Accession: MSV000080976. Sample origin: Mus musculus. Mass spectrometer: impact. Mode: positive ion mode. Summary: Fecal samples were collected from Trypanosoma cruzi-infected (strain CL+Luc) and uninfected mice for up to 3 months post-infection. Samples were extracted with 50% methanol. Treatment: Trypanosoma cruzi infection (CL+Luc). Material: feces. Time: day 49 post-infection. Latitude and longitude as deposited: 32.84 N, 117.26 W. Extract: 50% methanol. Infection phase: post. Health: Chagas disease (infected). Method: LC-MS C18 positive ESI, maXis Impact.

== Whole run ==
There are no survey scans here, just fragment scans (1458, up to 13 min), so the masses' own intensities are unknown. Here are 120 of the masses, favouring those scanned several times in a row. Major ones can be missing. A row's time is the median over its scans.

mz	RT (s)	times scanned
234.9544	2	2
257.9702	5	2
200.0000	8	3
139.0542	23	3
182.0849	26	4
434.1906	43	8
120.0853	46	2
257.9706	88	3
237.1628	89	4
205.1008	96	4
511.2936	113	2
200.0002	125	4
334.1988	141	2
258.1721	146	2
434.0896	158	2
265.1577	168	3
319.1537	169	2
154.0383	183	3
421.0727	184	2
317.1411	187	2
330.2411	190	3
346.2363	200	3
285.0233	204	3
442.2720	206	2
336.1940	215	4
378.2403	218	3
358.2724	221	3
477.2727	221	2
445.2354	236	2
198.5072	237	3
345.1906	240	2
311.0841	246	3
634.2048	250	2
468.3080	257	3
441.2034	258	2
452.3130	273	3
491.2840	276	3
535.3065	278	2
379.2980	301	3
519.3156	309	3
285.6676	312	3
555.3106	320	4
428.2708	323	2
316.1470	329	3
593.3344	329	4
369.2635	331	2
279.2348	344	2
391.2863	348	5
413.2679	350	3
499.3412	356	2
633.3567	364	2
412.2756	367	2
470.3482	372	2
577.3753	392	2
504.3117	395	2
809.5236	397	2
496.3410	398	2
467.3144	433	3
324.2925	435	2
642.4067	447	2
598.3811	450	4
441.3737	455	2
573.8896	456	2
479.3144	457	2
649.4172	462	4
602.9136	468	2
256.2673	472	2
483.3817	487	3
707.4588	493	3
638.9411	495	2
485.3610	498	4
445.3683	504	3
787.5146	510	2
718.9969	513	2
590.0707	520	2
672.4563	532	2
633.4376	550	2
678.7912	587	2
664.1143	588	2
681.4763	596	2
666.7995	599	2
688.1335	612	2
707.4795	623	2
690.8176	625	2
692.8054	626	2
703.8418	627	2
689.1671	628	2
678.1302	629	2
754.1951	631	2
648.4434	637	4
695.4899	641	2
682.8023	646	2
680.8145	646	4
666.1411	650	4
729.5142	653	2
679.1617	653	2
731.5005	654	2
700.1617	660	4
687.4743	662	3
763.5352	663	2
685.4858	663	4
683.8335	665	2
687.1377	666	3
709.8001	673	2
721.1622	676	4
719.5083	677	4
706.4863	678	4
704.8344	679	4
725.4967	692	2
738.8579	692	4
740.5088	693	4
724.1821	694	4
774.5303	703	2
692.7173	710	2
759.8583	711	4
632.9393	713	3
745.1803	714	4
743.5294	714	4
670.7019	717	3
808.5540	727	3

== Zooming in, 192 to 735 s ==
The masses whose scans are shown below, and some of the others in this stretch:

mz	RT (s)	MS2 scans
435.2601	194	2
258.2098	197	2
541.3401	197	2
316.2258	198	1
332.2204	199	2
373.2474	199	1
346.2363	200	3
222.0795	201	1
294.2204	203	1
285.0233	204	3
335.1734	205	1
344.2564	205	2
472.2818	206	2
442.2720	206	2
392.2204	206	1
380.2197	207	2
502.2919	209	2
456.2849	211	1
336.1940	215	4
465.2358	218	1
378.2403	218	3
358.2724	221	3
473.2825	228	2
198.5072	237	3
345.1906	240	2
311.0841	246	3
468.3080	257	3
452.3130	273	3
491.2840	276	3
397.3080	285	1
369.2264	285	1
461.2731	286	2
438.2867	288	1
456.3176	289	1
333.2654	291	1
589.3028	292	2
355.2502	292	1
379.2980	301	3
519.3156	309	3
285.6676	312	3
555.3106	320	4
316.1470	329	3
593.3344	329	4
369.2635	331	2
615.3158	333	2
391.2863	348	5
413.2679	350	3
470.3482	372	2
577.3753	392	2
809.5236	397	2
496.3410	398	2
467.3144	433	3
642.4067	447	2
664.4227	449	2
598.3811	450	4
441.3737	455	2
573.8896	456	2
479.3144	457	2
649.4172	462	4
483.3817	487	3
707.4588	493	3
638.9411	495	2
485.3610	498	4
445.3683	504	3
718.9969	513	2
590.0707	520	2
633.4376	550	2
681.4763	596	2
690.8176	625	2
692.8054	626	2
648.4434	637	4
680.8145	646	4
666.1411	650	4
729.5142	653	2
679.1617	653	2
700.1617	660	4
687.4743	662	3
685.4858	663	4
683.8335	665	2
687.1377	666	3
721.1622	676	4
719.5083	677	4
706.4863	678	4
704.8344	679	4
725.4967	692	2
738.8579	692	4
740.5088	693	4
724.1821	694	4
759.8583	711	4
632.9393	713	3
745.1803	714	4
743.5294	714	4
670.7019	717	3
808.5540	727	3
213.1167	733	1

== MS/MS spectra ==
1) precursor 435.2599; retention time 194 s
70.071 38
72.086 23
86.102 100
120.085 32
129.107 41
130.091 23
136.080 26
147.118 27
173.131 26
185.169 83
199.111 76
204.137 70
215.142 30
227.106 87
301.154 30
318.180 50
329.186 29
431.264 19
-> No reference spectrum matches. Formula: undetermined.

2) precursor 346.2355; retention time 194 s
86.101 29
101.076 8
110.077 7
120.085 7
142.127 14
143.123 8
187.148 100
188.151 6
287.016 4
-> Best ion formula, uncertain: C16H32N3O5+. This scan alone may not settle the call. (p = 0.67).
Peaks:
- 187.148 C14H19+

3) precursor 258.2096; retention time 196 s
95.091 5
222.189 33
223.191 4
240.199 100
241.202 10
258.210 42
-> Best ion formula, uncertain: C14H28NO3+. This scan alone may not settle the call. (p = 0.75).
Peaks:
- 240.199 C14H26NO2+
- 258.210 C14H28NO3+ precursor
Ranked candidates for C14H27NO3 [M+H]+:
- CC1NC(CCCCCCCC(=O)O)CCC1O: 0.15
- none of these: 0.85

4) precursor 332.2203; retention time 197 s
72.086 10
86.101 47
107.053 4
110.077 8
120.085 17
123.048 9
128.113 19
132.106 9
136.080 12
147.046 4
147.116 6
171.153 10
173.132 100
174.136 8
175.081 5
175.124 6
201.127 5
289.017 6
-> Best ion formula, uncertain: C15H30N3O5+. (p = 0.68).
Peaks:
- 147.046 C9H7O2+
- 147.116 C11H15+
- 173.132 C13H17+
- 175.124 C11H15N2+
Ranked candidates for C15H29N3O5 [M+H]+:
- Ser-Leu-Leu, CC(C)CC(NC(=O)C(CC(C)C)NC(=O)C(N)CO)C(=O)O: 0.15
- Ser-Ile-Ile, CCC(C)C(NC(=O)C(NC(=O)C(N)CO)C(C)CC)C(=O)O: 0.04
- Thr-Val-Leu, CC(C)CC(NC(=O)C(NC(=O)C(N)C(C)O)C(C)C)C(=O)O: 0.04
- Ser-Ile-Leu, CCC(C)C(NC(=O)C(N)CO)C(=O)NC(CC(C)C)C(=O)O: 0.04
- Ser-Leu-Ile, CCC(C)C(NC(=O)C(CC(C)C)NC(=O)C(N)CO)C(=O)O: 0.03
- none of these: 0.70

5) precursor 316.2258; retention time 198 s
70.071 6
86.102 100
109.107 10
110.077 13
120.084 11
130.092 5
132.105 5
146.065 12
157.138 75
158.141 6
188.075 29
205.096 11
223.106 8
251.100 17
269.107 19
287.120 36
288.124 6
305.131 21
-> Best ion formula, uncertain: C15H30N3O4+. This scan alone may not settle the call. Some main peaks are unassigned, so the spectrum may be mixed.

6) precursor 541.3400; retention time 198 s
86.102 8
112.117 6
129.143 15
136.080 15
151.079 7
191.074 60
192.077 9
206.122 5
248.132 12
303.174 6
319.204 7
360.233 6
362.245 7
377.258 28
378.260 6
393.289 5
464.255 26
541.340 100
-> Likely formula C30H44N4O5 ([M+H]+, ion C30H45N4O5+). (p = 0.73).
Peaks:
- 319.204 C18H27N2O3+
- 362.245 C20H32N3O3+
- 464.255 C27H34N3O4+
- 541.340 C30H45N4O5+ precursor

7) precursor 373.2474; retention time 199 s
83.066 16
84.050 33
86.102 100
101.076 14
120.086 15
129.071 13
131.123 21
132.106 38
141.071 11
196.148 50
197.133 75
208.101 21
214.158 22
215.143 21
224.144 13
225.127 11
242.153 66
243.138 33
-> Likely formula C17H32N4O5 ([M+H]+, ion C17H33N4O5+). (p = 0.89).
Peaks:
- 129.071 C10H9+
- 141.071 C11H9+
- 197.133 C15H17+
- 215.143 C15H19O+
- 224.144 C16H18N+
- 225.127 C11H17N2O3+

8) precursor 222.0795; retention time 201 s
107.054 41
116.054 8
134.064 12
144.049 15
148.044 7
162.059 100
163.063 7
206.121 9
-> Likely formula C8H15NO4S ([M+H]+, ion C8H16NO4S+). (p = 0.80).
Peaks:
- 107.054 C4H11OS+
- 116.054 C5H10NS+
- 134.064 C5H12NOS+
- 144.049 C6H10NOS+
- 148.044 C5H10NO2S+
- 162.059 C6H12NO2S+

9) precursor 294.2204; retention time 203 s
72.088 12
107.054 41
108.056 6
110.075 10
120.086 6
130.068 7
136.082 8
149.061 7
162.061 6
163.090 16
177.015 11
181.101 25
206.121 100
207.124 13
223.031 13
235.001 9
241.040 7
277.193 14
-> Best ion formula, uncertain: C16H28N3O2+. Some main peaks are unassigned, so the spectrum may be mixed.

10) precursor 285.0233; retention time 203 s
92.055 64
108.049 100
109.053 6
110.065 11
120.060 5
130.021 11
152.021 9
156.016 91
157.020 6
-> Likely Sulfachloropyridazine, Nc1ccc(S(=O)(=O)Nc2ccc(Cl)nn2)cc1 (C10H9ClN4O2S, [M+H]+). Some main peaks are unassigned, so the spectrum may be mixed.

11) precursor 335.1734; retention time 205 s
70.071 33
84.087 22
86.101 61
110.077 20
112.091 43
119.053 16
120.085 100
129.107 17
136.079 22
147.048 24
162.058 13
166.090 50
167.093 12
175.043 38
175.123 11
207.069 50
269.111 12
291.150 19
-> Best ion formula, uncertain: C16H23N4O4+. This scan alone may not settle the call. Some main peaks are unassigned, so the spectrum may be mixed.

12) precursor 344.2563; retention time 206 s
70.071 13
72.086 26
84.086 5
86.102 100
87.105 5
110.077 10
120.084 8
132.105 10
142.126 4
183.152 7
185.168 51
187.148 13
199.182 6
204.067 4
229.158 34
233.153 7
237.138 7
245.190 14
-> Best ion formula, uncertain: C17H34N3O4+. This scan alone may not settle the call. Some main peaks are unassigned, so the spectrum may be mixed.

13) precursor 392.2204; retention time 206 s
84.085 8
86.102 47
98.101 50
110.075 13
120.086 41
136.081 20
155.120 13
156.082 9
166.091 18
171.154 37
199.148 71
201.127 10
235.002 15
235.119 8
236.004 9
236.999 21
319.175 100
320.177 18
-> Best ion formula, uncertain: C20H30N3O5+. This scan alone may not settle the call.

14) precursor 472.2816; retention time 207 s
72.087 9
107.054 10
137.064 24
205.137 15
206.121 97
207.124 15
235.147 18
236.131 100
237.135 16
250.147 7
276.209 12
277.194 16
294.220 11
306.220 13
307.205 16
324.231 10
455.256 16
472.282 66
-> Best ion formula, uncertain: C26H38N3O5+. (p = 0.64).
Peaks:
- 235.147 C13H19N2O2+
- 236.131 C13H18NO3+
- 250.147 C14H20NO3+
- 276.209 C16H26N3O+
- 277.194 C16H25N2O2+
- 294.220 C16H28N3O2+
- 306.220 C17H28N3O2+
- 324.231 C17H30N3O3+
- 455.256 C26H35N2O5+
- 472.282 C26H38N3O5+ precursor
Ranked candidates for C26H37N3O5 [M+H]+:
- COc1cc(CCC(=O)NCCCN(CCCCN)C(=O)CCc2ccc(O)cc2)ccc1O (in silico): 0.07
- COc1cc(CCC(=O)NCCCCNCCCNC(=O)CCc2ccc(O)cc2)ccc1O (in silico): 0.03
- none of these: 0.90

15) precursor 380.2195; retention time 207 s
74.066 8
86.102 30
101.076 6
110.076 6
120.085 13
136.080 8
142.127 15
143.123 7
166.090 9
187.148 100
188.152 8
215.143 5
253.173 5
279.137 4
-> Likely formula C19H29N3O5 ([M+H]+, ion C19H30N3O5+). (p = 0.90). Likely class: Polypeptides.
Peaks:
- 187.148 C14H19+
- 215.143 C15H19O+
- 253.173 C17H21N2+
- 279.137 C14H19N2O4+
Ranked candidates for C19H29N3O5 [M+H]+:
- Thr-Leu-Phe, CC(C)CC(NC(=O)C(N)C(C)O)C(=O)NC(Cc1ccccc1)C(=O)O: 0.12
- Thr-Ile-Phe, CCC(C)C(NC(=O)C(N)C(C)O)C(=O)NC(Cc1ccccc1)C(=O)O: 0.11
- none of these: 0.77

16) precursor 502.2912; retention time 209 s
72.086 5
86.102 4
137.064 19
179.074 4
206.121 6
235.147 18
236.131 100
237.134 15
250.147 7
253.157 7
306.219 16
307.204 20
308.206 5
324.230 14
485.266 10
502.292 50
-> Best ion formula, uncertain: C27H40N3O6+. (p = 0.60).
Peaks:
- 206.121 C12H16NO2+
- 235.147 C13H19N2O2+
- 236.131 C13H18NO3+
- 250.147 C14H20NO3+
- 253.157 C13H21N2O3+
- 306.219 C17H28N3O2+
- 307.204 C17H27N2O3+
- 324.230 C17H30N3O3+
- 485.266 C27H37N2O6+
- 502.292 C27H40N3O6+ precursor
Ranked candidates for C27H39N3O6 [M+H]+:
- COc1cc(CCC(=O)NCCCN(CCCCN)C(=O)CCc2ccc(O)c(OC)c2)ccc1O (in silico): 0.09
- COc1cc(CCC(=O)NCCCCNCCCNC(=O)CCc2ccc(O)c(OC)c2)ccc1O (in silico): 0.04
- none of these: 0.87

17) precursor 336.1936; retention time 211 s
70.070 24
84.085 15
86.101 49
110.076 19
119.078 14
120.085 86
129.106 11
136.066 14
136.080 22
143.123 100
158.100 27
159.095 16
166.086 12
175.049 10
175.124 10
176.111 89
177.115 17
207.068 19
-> Likely formula C17H25N3O4 ([M+H]+, ion C17H26N3O4+). Some main peaks are unassigned, so the spectrum may be mixed.

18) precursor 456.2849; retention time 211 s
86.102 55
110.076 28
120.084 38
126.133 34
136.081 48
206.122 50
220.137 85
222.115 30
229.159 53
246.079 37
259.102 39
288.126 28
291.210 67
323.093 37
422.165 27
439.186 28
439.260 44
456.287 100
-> Best ion formula, uncertain: C21H38N5O6+. This scan alone may not settle the call.

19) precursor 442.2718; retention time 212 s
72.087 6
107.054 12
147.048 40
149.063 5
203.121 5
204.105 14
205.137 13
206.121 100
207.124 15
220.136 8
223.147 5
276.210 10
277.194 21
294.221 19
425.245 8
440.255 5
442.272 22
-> Composition C25H36N3O4+; not identified further. This scan alone may not settle the call. Some main peaks are unassigned, so the spectrum may be mixed.

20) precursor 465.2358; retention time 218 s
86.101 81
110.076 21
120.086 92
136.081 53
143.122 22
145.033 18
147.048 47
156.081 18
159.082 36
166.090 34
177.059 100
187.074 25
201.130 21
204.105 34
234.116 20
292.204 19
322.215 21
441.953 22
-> Best ion formula, uncertain: C22H33N4O7+. This scan alone may not settle the call.

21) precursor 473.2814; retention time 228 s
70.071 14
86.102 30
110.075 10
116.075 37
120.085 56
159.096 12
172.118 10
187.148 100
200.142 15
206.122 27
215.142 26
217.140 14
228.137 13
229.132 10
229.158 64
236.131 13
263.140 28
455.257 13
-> Likely formula C22H40N4O5S ([M+H]+, ion C22H41N4O5S+). This scan alone may not settle the call. (p = 0.79).
Peaks:
- 120.085 C5H14NS+
- 159.096 C7H15N2S+
- 187.148 C14H19+
- 206.122 C9H20NO2S+
- 215.142 C10H19N2O3+
- 217.140 C10H21N2OS+
- 228.137 C10H18N3O3+
- 229.132 C9H17N4O3+
- 229.158 C11H21N2O3+
- 263.140 C14H19N2O3+

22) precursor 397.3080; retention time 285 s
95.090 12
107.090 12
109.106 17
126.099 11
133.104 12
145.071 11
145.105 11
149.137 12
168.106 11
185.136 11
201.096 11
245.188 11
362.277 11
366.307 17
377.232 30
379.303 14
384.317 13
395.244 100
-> Best ion formula, uncertain: C27H41O2+. This scan alone may not settle the call. Some main peaks are unassigned, so the spectrum may be mixed.

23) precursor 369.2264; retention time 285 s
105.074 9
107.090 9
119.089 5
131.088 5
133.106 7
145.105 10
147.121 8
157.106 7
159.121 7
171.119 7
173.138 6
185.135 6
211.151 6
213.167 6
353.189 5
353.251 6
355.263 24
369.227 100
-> Composition C18H34NaO6+; not identified further. This ion alone may not settle the call.

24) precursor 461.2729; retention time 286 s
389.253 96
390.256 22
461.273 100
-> Likely formula C21H42O9 ([M+Na]+, ion C21H42NaO9+). (p = 0.78).
Ranked candidates for C21H42O9 [M+Na]+:
- CC(O)COC(C)COC(C)COC(C)COC(C)COC(C)COCCC(=O)O: 0.24
- CC(O)COC(C)COC(C)COC(C)COC(C)COC(C)COC(C)C(=O)O (in silico): 0.11
- none of these: 0.65

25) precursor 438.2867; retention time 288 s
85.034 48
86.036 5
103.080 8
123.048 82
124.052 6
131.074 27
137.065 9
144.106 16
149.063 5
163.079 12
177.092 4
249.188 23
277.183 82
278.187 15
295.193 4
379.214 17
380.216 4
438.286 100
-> Best ion formula, uncertain: C24H40NO6+. This scan alone may not settle the call.

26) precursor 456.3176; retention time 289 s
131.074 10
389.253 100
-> Elutes with scan 24, and the two masses fit one molecule, C21H42O9, as [M+Na]+ there and [M+NH4]+ here. So this ion is probably C21H46NO9+.

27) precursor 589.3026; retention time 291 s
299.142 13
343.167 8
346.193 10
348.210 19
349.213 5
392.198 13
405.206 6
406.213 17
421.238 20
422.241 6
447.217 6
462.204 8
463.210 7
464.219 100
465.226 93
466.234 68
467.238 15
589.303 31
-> Likely formula C33H40N4O6 ([M+H]+, ion C33H41N4O6+). (p = 0.87). Likely class: Tetrapyrroles and derivatives.
Peaks:
- 299.142 C17H19N2O3+
- 343.167 C19H23N2O4+
- 346.193 C22H24N3O+
- 348.210 C22H26N3O+
- 392.198 C23H26N3O3+
- 406.213 C24H28N3O3+
- 447.217 C28H31O5+
- 462.204 C26H28N3O5+
- 463.210 C28H31O6+
- 464.219 C26H30N3O5+
- 465.226 C28H33O6+
- 466.234 C26H32N3O5+
- 589.303 C33H41N4O6+ precursor
Ranked candidates for C33H40N4O6 [M+H]+:
- CC=C1C(=CC2=NC(=Cc3[nH]c(CC4NC(=O)C(CC)=C4C)c(C)c3CCC(=O)O)C(CCC(=O)O)=C2C)NC(=O)C1C (in silico): 0.13
- none of these: 0.87

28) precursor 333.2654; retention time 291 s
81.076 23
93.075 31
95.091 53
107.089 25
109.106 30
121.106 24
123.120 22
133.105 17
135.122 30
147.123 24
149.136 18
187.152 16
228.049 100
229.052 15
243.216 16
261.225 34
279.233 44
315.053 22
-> Composition C18H37O5+; not identified further. This scan alone may not settle the call. Some main peaks are unassigned, so the spectrum may be mixed.

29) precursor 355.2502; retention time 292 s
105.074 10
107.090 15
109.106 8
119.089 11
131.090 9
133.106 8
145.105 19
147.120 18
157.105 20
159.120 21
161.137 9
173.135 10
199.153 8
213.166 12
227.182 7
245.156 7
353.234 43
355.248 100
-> Best ion formula, uncertain: C20H35O5+.

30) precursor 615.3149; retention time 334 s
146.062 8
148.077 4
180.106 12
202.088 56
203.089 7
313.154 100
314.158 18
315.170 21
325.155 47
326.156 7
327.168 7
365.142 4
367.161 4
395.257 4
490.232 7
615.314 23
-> [M+Na]+ of C33H44N4O6; best candidate, uncertain: Urobilinogen, CCC1=C(C)C(Cc2[nH]c(Cc3[nH]c(CC4NC(=O)C(C)=C4CC)c(C)c3CCC(=O)O)c(CCC(=O)O)c2C)NC1=O. (p = 0.56). Likely class: Tetrapyrroles and derivatives.
Peaks:
- 146.062 C9H8NO+
- 148.077 C9H10NO+
- 202.088 C12H12NO2+
- 490.232 C26H33N3NaO5+
- 615.314 C33H44N4NaO6+ precursor
Ranked candidates for C33H44N4O6 [M+Na]+:
- Urobilinogen, CCC1=C(C)C(Cc2[nH]c(Cc3[nH]c(CC4NC(=O)C(C)=C4CC)c(C)c3CCC(=O)O)c(CCC(=O)O)c2C)NC1=O: 0.56
- CCC1=C(C)C(Cc2[nH]c(Cc3[nH]c(CC4NC(=O)C(CC)=C4C)c(C)c3CCC(=O)O)c(CCC(=O)O)c2C)NC1=O: 0.16
- none of these: 0.28

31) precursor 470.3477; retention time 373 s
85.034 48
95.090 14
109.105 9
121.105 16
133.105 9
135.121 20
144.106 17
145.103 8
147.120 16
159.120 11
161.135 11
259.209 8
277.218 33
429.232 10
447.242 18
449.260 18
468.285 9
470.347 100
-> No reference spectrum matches. Formula: undetermined.

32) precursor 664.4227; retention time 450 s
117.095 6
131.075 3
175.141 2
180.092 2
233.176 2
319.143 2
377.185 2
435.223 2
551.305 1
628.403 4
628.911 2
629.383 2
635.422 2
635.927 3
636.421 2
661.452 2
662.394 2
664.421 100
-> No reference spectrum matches. Formula: undetermined. Losses from the precursor: H2O + NH3 to 629.383, 2 H2O to 628.403.

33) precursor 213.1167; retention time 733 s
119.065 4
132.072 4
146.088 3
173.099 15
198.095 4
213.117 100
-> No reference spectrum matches. Candidate ion formulas, none certain: C9H17N4S+, score 0.16.

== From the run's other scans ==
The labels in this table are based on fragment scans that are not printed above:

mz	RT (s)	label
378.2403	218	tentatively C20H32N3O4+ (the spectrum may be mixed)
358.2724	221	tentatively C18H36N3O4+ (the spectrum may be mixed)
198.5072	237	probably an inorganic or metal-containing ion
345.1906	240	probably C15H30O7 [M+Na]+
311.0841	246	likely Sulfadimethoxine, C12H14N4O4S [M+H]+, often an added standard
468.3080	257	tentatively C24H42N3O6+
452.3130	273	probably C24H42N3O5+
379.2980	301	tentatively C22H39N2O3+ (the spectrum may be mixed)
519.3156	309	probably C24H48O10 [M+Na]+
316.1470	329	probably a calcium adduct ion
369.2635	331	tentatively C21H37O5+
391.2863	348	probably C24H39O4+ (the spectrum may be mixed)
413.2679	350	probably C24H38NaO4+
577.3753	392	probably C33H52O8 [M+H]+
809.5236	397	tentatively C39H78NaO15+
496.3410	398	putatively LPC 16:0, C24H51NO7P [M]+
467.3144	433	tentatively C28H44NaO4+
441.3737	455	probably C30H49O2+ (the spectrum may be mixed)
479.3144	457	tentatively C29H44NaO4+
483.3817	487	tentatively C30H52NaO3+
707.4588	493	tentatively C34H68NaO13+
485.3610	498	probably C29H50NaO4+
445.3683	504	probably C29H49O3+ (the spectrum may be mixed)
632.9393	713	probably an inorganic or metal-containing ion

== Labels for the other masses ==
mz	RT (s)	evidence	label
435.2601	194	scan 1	unknown
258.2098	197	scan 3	tentatively C14H28NO3+
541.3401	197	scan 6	probably C30H44N4O5 [M+H]+
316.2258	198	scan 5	tentatively C15H30N3O4+ (the spectrum may be mixed)
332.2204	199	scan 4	tentatively C15H30N3O5+
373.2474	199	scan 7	probably C17H32N4O5 [M+H]+
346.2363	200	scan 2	tentatively C16H32N3O5+
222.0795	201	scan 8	probably C8H15NO4S [M+H]+
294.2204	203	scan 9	tentatively C16H28N3O2+ (the spectrum may be mixed)
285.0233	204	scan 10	likely Sulfachloropyridazine, C10H9ClN4O2S [M+H]+ (the spectrum may be mixed), often an added standard
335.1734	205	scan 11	tentatively C16H23N4O4+ (the spectrum may be mixed)
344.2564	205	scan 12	tentatively C17H34N3O4+ (the spectrum may be mixed)
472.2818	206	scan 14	tentatively C26H38N3O5+
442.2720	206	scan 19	probably C25H36N3O4+ (the spectrum may be mixed)
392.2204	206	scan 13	tentatively C20H30N3O5+
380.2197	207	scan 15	probably C19H29N3O5 [M+H]+
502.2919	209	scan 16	tentatively C27H40N3O6+
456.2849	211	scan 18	tentatively C21H38N5O6+
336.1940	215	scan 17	probably C17H25N3O4 [M+H]+ (the spectrum may be mixed)
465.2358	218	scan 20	tentatively C22H33N4O7+
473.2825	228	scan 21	probably C22H40N4O5S [M+H]+
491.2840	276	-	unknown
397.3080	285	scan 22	tentatively C27H41O2+ (the spectrum may be mixed)
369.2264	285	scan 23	probably C18H34NaO6+
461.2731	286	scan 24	probably C21H42O9 [M+Na]+
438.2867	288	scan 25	tentatively C24H40NO6+
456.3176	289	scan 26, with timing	probably [M+NH4]+ of the molecule that gives 461.2731 (C21H42O9)
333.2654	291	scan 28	probably C18H37O5+ (the spectrum may be mixed)
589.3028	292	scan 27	probably C33H40N4O6 [M+H]+
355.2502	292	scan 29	tentatively C20H35O5+
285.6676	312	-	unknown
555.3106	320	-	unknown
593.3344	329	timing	probably [M+H]+ of the molecule that gives 615.3158 (tentatively Urobilinogen)
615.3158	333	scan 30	tentatively Urobilinogen, C33H44N4O6 [M+Na]+
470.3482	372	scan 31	unknown
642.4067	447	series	probably an ethoxylated polymer, in a series 44.026 Da apart in neutral mass
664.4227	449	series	probably an ethoxylated polymer, in a series 44.026 Da apart in neutral mass
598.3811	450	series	probably an ethoxylated polymer, in a series 44.026 Da apart in neutral mass
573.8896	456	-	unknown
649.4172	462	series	probably an ethoxylated polymer, in a series 44.026 Da apart in neutral mass
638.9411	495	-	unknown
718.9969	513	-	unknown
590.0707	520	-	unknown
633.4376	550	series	probably an ethoxylated polymer, in a series 44.026 Da apart in neutral mass
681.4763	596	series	probably an ethoxylated polymer, in a series 44.026 Da apart in neutral mass
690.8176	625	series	probably an ethoxylated polymer, in a series 44.026 Da apart in neutral mass
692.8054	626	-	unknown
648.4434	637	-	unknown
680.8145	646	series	probably an ethoxylated polymer, in a series 44.026 Da apart in neutral mass
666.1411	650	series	probably an ethoxylated polymer, in a series 44.026 Da apart in neutral mass
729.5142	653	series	probably an ethoxylated polymer, in a series 44.026 Da apart in neutral mass
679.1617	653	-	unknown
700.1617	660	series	probably an ethoxylated polymer, in a series 44.026 Da apart in neutral mass
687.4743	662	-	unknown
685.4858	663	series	probably an ethoxylated polymer, in a series 44.026 Da apart in neutral mass
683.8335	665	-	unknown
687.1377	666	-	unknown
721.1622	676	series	probably an ethoxylated polymer, in a series 44.026 Da apart in neutral mass
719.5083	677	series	probably an ethoxylated polymer, in a series 44.026 Da apart in neutral mass
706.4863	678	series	probably an ethoxylated polymer, in a series 44.026 Da apart in neutral mass
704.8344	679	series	probably an ethoxylated polymer, in a series 44.026 Da apart in neutral mass
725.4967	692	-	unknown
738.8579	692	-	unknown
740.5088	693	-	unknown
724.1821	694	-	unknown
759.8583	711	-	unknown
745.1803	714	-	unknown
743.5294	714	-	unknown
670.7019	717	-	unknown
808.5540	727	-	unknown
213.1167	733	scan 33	unknown

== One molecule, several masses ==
- At 286 s, 2 masses probably come from one molecule, C21H42O9: 461.2731 [M+Na]+ and 456.3176 [M+NH4]+.
- At 333 s, 2 masses probably come from one molecule, tentatively Urobilinogen (C33H44N4O6): 615.3158 [M+Na]+ and 593.3344 [M+H]+.